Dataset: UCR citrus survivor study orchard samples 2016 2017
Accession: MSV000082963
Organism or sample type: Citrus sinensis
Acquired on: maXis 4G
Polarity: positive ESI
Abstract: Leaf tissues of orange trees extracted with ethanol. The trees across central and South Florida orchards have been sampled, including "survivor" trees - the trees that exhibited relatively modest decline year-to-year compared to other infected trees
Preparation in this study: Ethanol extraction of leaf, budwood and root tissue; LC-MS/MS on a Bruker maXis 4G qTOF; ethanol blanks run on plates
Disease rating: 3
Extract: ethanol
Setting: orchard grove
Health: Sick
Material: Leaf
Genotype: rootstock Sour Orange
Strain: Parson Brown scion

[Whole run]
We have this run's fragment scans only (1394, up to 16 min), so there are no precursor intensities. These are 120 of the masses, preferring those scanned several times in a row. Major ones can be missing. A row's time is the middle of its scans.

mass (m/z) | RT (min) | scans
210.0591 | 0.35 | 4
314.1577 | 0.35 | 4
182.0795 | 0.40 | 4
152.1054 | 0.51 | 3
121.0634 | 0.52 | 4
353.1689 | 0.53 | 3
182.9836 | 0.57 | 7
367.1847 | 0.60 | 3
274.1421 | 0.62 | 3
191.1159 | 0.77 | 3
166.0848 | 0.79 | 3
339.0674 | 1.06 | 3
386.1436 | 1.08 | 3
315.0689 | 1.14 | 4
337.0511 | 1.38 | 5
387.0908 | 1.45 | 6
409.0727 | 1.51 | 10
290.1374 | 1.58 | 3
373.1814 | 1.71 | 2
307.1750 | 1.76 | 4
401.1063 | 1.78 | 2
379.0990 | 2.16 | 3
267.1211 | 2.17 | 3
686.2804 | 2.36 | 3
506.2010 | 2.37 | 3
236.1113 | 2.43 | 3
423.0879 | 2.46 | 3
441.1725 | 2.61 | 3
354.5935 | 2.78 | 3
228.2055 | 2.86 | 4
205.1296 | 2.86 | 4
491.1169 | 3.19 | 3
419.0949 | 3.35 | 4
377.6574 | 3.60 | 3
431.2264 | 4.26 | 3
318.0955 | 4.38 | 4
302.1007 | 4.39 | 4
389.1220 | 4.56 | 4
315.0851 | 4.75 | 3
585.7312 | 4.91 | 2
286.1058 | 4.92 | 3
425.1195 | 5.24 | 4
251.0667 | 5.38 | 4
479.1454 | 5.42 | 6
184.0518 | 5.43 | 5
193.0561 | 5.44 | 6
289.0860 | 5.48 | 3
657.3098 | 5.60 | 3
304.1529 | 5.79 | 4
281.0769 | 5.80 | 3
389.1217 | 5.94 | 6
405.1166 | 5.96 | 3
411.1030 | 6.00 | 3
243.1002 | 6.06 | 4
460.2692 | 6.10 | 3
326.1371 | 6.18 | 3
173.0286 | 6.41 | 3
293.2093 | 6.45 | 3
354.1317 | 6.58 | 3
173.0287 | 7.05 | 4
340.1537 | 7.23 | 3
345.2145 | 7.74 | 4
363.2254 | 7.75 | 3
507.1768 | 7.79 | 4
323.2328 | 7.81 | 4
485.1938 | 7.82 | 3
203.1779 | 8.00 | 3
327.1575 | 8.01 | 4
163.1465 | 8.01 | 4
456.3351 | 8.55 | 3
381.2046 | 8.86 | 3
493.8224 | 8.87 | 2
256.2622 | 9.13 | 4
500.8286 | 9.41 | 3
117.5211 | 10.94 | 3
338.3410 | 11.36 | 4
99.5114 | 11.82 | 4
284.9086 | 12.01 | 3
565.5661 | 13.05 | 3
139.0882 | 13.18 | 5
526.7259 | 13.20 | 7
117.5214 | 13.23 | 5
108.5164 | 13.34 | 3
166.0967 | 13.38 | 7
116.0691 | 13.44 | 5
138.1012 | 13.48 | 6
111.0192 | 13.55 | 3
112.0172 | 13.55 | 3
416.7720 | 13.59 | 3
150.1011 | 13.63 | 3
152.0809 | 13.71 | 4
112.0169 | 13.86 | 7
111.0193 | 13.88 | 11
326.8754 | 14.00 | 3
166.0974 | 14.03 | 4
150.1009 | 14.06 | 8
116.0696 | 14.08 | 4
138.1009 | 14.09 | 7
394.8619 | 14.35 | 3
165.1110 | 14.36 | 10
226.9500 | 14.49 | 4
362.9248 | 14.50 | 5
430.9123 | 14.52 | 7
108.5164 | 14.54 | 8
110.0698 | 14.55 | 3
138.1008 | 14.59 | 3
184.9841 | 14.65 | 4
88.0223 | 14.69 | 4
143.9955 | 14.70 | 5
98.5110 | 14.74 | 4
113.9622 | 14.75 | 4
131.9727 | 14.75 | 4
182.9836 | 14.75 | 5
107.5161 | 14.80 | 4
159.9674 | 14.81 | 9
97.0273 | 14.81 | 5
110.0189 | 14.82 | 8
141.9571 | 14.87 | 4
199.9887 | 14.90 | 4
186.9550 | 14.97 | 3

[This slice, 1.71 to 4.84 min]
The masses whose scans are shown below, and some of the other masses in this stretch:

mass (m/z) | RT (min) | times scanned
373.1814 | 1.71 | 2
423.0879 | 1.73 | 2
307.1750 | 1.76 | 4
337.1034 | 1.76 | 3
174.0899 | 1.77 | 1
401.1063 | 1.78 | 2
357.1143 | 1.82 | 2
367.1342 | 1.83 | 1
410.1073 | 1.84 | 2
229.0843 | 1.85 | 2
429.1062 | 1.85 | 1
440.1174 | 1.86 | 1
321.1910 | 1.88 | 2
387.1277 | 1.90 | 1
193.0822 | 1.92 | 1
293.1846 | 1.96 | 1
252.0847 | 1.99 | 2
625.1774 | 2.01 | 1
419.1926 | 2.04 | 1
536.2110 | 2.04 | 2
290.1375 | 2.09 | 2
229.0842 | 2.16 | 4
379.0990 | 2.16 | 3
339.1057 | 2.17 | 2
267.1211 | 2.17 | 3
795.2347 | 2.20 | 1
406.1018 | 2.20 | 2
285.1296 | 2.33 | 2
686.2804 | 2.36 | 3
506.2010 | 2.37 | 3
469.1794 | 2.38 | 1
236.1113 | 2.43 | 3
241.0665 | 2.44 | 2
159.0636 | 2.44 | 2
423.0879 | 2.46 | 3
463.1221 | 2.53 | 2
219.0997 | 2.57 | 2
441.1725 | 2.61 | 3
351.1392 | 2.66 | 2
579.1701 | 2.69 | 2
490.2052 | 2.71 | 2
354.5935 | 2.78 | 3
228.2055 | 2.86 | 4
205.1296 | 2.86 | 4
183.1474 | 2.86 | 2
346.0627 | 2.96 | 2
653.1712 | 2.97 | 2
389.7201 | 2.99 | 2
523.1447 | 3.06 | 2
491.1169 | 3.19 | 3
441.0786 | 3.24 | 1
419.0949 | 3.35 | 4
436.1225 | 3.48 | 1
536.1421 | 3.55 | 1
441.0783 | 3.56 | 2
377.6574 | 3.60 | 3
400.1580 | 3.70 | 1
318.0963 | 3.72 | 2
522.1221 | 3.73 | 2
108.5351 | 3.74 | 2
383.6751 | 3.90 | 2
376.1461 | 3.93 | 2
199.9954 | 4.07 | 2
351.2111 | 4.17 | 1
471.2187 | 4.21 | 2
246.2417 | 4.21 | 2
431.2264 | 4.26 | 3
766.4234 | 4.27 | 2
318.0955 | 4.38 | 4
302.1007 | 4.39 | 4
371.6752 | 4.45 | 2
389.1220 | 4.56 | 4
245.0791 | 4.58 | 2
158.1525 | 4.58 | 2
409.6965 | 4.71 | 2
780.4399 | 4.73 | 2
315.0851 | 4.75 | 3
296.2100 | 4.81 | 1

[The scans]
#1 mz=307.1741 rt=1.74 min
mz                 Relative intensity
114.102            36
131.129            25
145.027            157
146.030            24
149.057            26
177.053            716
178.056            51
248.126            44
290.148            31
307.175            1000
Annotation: Likely formula C15H22N4O3 ([M+H]+, ion C15H23N4O3+). This scan alone may not settle the call.
Structure candidates for C15H22N4O3 [M+H]+, most likely first:
Feruloyl agmatine, COc1cc(C=CC(=O)NCCCCNC(=N)N)ccc1O (0.31)
none of these (0.69)
Annotated peaks:
m/z 114.102 C5H12N3+
m/z 290.148 C15H20N3O3+
m/z 307.175 C15H23N4O3+ precursor

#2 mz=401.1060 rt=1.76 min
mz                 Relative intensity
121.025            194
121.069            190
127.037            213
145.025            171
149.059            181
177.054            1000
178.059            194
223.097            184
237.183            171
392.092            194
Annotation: Ion formula C17H21O11+; adduct and structure open. This scan alone may not settle the call. Some main peaks are unassigned, so the spectrum may be mixed.

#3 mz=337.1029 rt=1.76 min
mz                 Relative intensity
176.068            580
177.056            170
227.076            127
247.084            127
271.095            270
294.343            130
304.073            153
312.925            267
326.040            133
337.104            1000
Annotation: Best ion formula, uncertain: C18H18NaO5+. This scan alone may not settle the call.

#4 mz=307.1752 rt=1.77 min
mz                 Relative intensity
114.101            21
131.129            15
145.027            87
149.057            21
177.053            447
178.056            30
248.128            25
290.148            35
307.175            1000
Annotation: [M+H]+ of C15H22N4O3, probably Feruloyl agmatine, COc1cc(C=CC(=O)NCCCCNC(=N)N)ccc1O.
Structure candidates for C15H22N4O3 [M+H]+, most likely first:
Feruloyl agmatine, COc1cc(C=CC(=O)NCCCCNC(=N)N)ccc1O (0.77)
none of these (0.23)
Annotated peaks:
m/z 114.101 C5H12N3+
m/z 248.128 C14H18NO3+
m/z 290.148 C15H20N3O3+
m/z 307.175 C15H23N4O3+ precursor

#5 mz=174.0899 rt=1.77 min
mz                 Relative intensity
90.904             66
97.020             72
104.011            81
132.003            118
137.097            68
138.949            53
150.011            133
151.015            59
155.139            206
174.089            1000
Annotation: Best ion formula, uncertain: C11H12NO+. This scan alone may not settle the call.

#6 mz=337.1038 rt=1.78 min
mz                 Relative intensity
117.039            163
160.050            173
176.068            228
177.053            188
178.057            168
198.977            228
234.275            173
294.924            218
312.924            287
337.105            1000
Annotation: Best ion formula, uncertain: C18H18NaO5+. This scan alone may not settle the call. Some main peaks are unassigned, so the spectrum may be mixed.

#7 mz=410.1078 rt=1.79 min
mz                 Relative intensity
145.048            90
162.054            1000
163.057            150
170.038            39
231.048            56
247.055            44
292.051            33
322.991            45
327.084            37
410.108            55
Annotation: Likely formula C18H19NO10 ([M+H]+, ion C18H20NO10+). This scan alone may not settle the call.
Annotated peaks:
m/z 145.048 C6H9O4+
m/z 162.054 C9H8NO2+
m/z 231.048 C9H11O7+
m/z 410.108 C18H20NO10+ precursor

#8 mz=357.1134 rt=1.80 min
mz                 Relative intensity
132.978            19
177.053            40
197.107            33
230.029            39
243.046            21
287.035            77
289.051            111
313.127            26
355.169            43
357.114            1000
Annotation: Best ion formula, uncertain: C14H22NaO9+. Another ion of the same compound would help confirm this.

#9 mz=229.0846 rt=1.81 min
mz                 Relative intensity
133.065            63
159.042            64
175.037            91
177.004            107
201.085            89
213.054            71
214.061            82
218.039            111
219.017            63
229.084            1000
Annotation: Ion formula C14H13O3+; adduct and structure open. This scan alone may not settle the call.

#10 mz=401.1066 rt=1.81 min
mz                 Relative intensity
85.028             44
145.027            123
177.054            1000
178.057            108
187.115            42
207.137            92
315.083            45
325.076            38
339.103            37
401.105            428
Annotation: Best ion formula, uncertain: C17H21O11+. This scan alone may not settle the call.
Annotated peaks:
m/z 85.028 C4H5O2+
m/z 177.054 C10H9O3+
m/z 207.137 C13H19O2+
m/z 401.105 C17H21O11+ precursor

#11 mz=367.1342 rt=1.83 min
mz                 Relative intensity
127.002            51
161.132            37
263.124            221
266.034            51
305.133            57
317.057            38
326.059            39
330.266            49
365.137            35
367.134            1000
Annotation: Best ion formula, uncertain: C16H24NaO8+. This scan alone may not settle the call.

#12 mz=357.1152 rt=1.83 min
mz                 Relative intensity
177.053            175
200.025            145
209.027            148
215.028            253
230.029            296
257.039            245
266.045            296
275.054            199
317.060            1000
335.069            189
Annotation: Best ion formula, uncertain: C16H21O9+. This scan alone may not settle the call. Some main peaks are unassigned, so the spectrum may be mixed.

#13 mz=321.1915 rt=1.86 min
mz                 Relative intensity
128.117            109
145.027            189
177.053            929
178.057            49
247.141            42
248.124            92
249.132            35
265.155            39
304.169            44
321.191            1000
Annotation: Likely formula C16H24N4O3 ([M+H]+, ion C16H25N4O3+).
Structure candidates for C16H24N4O3 [M+H]+, most likely first:
CN=C(N)NCCCCNC(=O)C=Cc1ccc(O)c(OC)c1 (in silico) (0.20)
none of these (0.80)
Annotated peaks:
m/z 128.117 C6H14N3+
m/z 145.027 C9H5O2+
m/z 265.155 C14H21N2O3+
m/z 321.191 C16H25N4O3+ precursor

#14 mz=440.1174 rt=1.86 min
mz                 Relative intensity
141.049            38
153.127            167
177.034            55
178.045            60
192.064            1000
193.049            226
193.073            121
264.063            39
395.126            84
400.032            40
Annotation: Likely formula C19H21NO11 ([M+H]+, ion C19H22NO11+). This scan alone may not settle the call.
Annotated peaks:
m/z 153.127 C10H17O+
m/z 192.064 C10H10NO3+
m/z 193.049 C10H9O4+

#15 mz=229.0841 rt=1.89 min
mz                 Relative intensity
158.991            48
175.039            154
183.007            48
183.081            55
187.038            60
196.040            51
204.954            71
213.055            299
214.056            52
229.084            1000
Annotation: Ion formula C14H13O3+; adduct and structure open. This scan alone may not settle the call.

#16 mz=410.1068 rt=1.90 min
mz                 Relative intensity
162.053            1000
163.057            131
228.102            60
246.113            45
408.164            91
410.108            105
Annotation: Likely formula C18H19NO10 ([M+H]+, ion C18H20NO10+).
Structure candidates for C18H19NO10 [M+H]+, most likely first:
O=C(O)CC(=O)OCC1OC(Oc2cccc3ccc(O)nc23)C(O)C(O)C1O (in silico) (0.12)
none of these (0.88)
Annotated peaks:
m/z 162.053 C9H8NO2+
m/z 228.102 C14H14NO2+
m/z 246.113 C14H16NO3+
m/z 410.108 C18H20NO10+ precursor

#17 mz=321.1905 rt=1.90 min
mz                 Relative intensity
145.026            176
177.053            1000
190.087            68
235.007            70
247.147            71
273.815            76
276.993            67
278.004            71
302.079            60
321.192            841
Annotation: Likely formula C16H24N4O3 ([M+H]+, ion C16H25N4O3+). This scan alone may not settle the call.
Structure candidates for C16H24N4O3 [M+H]+, most likely first:
COc1cc(C=CC(=O)NCCCCCNC(=N)N)ccc1O (in silico) (0.16)
CNCCCCN=C(N)NC(=O)C=Cc1ccc(O)c(OC)c1 (0.04)
none of these (0.80)
Annotated peaks:
m/z 190.087 C11H12NO2+
m/z 321.192 C16H25N4O3+ precursor

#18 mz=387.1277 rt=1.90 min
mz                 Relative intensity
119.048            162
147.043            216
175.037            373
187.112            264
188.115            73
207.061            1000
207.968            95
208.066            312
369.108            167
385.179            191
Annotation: Best ion formula, uncertain: C17H23O10+. Some main peaks are unassigned, so the spectrum may be mixed.

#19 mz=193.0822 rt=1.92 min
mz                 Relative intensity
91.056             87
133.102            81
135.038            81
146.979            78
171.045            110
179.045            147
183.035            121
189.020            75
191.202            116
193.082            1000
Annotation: Best ion formula, uncertain: C9H14NaO3+. This scan alone may not settle the call.

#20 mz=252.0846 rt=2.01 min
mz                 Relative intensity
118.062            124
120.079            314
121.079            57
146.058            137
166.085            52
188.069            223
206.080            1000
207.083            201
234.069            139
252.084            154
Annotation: [M+H]+ of C12H13NO5, probably n-carboxyacetyl-d-phenylalanine, O=C(O)CC(=O)NC(Cc1ccccc1)C(=O)O.
Structure candidates for C12H13NO5 [M+H]+, most likely first:
n-carboxyacetyl-d-phenylalanine, O=C(O)CC(=O)NC(Cc1ccccc1)C(=O)O (0.72)
none of these (0.28)
Annotated peaks:
m/z 166.085 C9H12NO2+
m/z 188.069 C11H10NO2+
m/z 206.080 C11H12NO3+
m/z 252.084 C12H14NO5+ precursor

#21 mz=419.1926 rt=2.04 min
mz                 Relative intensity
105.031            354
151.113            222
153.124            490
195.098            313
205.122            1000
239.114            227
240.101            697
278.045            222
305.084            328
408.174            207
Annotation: Small ions: 151.113 C10H15O+.

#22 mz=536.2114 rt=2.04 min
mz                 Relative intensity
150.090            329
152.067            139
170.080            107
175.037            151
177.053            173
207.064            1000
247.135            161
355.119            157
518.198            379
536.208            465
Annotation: Likely formula C26H33NO11 ([M+H]+, ion C26H34NO11+). Class: Cinnamic acids and derivatives.
Structure candidates for C26H33NO11 [M+H]+, most likely first:
CNCC(O)c1ccc(OC2OC(COC(=O)C=Cc3cc(OC)c(O)c(OC)c3)C(O)C(O)C2O)cc1 (in silico) (0.14)
none of these (0.86)
Annotated peaks:
m/z 150.090 C9H12NO+
m/z 170.080 C8H12NO3+
m/z 177.053 C10H9O3+
m/z 207.064 C11H11O4+
m/z 355.119 C20H19O6+
m/z 518.198 C26H32NO10+
m/z 536.208 C26H34NO11+ precursor

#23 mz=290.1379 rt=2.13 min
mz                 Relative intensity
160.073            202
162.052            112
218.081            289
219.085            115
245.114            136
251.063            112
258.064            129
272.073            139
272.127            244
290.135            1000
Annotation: Mass differences fit H2O to 272.127. Candidate ion formulas, none certain: C16H20NO4+, score 0.66. If right, neutral C16H19NO4, [M+H]+. Under C16H20NO4+: assigned product ions: 272.127 C16H18NO3+, 218.081 C12H12NO3+.

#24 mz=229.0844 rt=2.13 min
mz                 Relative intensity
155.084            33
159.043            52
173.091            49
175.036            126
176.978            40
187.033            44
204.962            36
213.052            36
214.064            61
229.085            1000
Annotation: Ion formula C14H13O3+; adduct and structure open. This scan alone may not settle the call.

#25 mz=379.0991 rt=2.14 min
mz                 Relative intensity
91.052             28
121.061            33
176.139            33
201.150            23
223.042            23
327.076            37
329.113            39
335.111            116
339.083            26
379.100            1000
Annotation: Ion formula C16H20NaO9+; adduct and structure open. Another ion of the same compound would help confirm this.

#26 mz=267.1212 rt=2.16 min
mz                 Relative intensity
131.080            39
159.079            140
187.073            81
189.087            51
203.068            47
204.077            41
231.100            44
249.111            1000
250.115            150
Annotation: Likely formula C14H18O5 ([M+H]+, ion C14H19O5+). This scan alone may not settle the call.
Structure candidates for C14H18O5 [M+H]+, most likely first:
CC(C)(O)C1Cc2c(ccc(CCC(=O)O)c2O)O1 (0.10)
CC(C)(O)C1Cc2ccc(CCC(=O)O)c(O)c2O1 (0.08)
CC(C)(O)C1Cc2cc(CCC(=O)O)c(O)cc2O1 (in silico) (0.03)
none of these (0.79)
Annotated peaks:
m/z 159.079 C11H11O+
m/z 231.100 C14H15O3+
m/z 249.111 C14H17O4+

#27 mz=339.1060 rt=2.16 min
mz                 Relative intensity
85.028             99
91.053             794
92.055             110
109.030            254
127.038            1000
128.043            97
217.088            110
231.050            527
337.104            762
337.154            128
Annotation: Best ion formula, uncertain: C16H19O8+. This scan alone may not settle the call.
Annotated peaks:
m/z 85.028 C4H5O2+
m/z 91.053 C7H7+
m/z 127.038 C6H7O3+
m/z 231.050 C9H11O7+

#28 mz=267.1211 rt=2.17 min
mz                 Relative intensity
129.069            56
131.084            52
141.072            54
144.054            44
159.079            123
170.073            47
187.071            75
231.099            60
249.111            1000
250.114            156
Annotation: Best ion formula, uncertain: C14H19O5+. This scan alone may not settle the call.
Annotated peaks:
m/z 129.069 C10H9+
m/z 159.079 C11H11O+
m/z 231.099 C14H15O3+
m/z 249.111 C14H17O4+

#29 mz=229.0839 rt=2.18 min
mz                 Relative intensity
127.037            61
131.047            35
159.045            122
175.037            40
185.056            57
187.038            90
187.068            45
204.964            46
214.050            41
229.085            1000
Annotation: Ion formula C14H13O3+; adduct and structure open. This scan alone may not settle the call.

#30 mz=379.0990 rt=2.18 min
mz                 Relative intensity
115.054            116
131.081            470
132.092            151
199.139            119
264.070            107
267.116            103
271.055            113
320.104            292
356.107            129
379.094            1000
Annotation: Candidate ion formulas, none certain: C14H23N2O6S2+, score 0.11.

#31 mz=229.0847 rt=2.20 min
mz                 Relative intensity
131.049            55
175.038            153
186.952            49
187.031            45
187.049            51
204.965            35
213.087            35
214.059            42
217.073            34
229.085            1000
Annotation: Ion formula C14H13O3+; adduct and structure open. This scan alone may not settle the call.

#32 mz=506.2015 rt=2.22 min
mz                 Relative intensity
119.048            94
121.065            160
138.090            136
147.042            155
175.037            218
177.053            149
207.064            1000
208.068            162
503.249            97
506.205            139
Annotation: Best ion formula, uncertain: C25H32NO10+.
Annotated peaks:
m/z 119.048 C8H7O+
m/z 121.065 C8H9O+
m/z 138.090 C8H12NO+
m/z 175.037 C10H7O3+
m/z 177.053 C10H9O3+
m/z 207.064 C11H11O4+
m/z 506.205 C25H32NO10+ precursor

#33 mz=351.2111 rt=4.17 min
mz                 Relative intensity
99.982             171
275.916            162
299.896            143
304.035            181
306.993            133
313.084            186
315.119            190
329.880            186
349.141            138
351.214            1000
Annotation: Best ion formula, uncertain: C18H32NaO5+. Another ion of the same compound would help confirm this. Some main peaks are unassigned, so the spectrum may be mixed.

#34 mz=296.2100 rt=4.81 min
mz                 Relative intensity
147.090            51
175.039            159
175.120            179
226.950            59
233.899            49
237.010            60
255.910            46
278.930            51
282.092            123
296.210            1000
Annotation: Best ion formula, uncertain: C19H26N3+. This scan alone may not settle the call.

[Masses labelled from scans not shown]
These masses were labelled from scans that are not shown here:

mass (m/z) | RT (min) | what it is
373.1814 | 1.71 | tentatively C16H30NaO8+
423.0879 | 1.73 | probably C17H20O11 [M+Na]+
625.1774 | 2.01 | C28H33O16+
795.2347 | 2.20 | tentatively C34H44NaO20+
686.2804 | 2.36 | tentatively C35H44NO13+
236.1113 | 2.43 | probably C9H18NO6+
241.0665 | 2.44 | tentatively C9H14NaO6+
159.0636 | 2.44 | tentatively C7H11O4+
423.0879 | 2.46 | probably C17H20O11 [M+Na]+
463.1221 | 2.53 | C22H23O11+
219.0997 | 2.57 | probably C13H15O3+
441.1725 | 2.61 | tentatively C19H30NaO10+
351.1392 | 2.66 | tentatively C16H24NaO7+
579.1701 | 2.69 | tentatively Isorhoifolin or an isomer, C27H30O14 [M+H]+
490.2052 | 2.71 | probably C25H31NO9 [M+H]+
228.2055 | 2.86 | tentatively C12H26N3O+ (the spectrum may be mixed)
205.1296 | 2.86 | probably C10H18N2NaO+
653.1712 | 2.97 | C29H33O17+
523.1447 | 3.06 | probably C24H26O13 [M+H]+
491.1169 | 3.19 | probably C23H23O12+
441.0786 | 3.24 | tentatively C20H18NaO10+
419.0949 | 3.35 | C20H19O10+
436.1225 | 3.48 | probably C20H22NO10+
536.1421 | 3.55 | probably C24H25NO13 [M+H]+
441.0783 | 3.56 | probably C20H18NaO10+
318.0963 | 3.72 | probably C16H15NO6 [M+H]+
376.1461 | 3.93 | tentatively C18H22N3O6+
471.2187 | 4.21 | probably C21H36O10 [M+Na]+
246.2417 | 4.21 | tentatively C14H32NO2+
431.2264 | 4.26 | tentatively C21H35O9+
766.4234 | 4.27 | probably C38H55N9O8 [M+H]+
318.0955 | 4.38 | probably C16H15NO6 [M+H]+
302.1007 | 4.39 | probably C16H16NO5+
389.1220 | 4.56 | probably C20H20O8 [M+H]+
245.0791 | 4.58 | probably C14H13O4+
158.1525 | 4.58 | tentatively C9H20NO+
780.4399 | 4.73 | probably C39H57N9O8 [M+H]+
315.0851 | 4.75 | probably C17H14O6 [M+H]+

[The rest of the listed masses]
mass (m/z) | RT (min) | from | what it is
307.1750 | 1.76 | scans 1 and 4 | likely Feruloyl agmatine, C15H22N4O3 [M+H]+
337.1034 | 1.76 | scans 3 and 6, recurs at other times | tentatively C18H18NaO5+ (perhaps background, or a peak's tail)
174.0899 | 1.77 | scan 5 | tentatively C11H12NO+
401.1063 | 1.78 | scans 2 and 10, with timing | probably [M+H]+ of the molecule that gives 423.0879 (C17H20O11)
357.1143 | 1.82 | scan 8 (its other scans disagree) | tentatively C14H22NaO9+
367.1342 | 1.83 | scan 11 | tentatively C16H24NaO8+
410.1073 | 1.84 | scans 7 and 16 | probably C18H19NO10 [M+H]+
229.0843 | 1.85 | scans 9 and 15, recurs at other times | probably C14H13O3+ (perhaps background, or a peak's tail)
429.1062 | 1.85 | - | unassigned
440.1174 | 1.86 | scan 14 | probably C19H21NO11 [M+H]+
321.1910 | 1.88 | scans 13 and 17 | probably C16H24N4O3 [M+H]+
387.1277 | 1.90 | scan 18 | tentatively C17H23O10+ (the spectrum may be mixed)
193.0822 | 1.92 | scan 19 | tentatively C9H14NaO3+
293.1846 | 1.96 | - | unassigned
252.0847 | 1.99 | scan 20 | likely n-carboxyacetyl-d-phenylalanine, C12H13NO5 [M+H]+
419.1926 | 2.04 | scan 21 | unassigned
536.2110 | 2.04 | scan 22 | probably C26H33NO11 [M+H]+
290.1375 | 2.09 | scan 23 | unassigned
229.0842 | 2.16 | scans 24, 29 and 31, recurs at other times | probably C14H13O3+ (perhaps background, or a peak's tail)
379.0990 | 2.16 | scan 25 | probably C16H20NaO9+
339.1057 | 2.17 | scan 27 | tentatively C16H19O8+
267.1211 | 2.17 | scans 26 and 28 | probably C14H18O5 [M+H]+
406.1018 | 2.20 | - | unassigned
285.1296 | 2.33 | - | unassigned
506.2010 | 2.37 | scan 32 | tentatively C25H32NO10+
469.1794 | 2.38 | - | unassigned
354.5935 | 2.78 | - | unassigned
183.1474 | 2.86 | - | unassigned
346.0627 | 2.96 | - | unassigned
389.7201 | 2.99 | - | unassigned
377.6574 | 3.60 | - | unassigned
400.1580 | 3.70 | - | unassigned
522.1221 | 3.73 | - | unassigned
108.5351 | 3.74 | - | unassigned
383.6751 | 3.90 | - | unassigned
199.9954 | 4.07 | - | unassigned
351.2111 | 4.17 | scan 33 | tentatively C18H32NaO5+ (the spectrum may be mixed)
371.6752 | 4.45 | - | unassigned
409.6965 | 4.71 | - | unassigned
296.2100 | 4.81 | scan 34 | tentatively C19H26N3+

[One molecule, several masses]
- At 1.73 min, 2 masses probably come from one molecule, C17H20O11: 423.0879 [M+Na]+ and 401.1063 [M+H]+.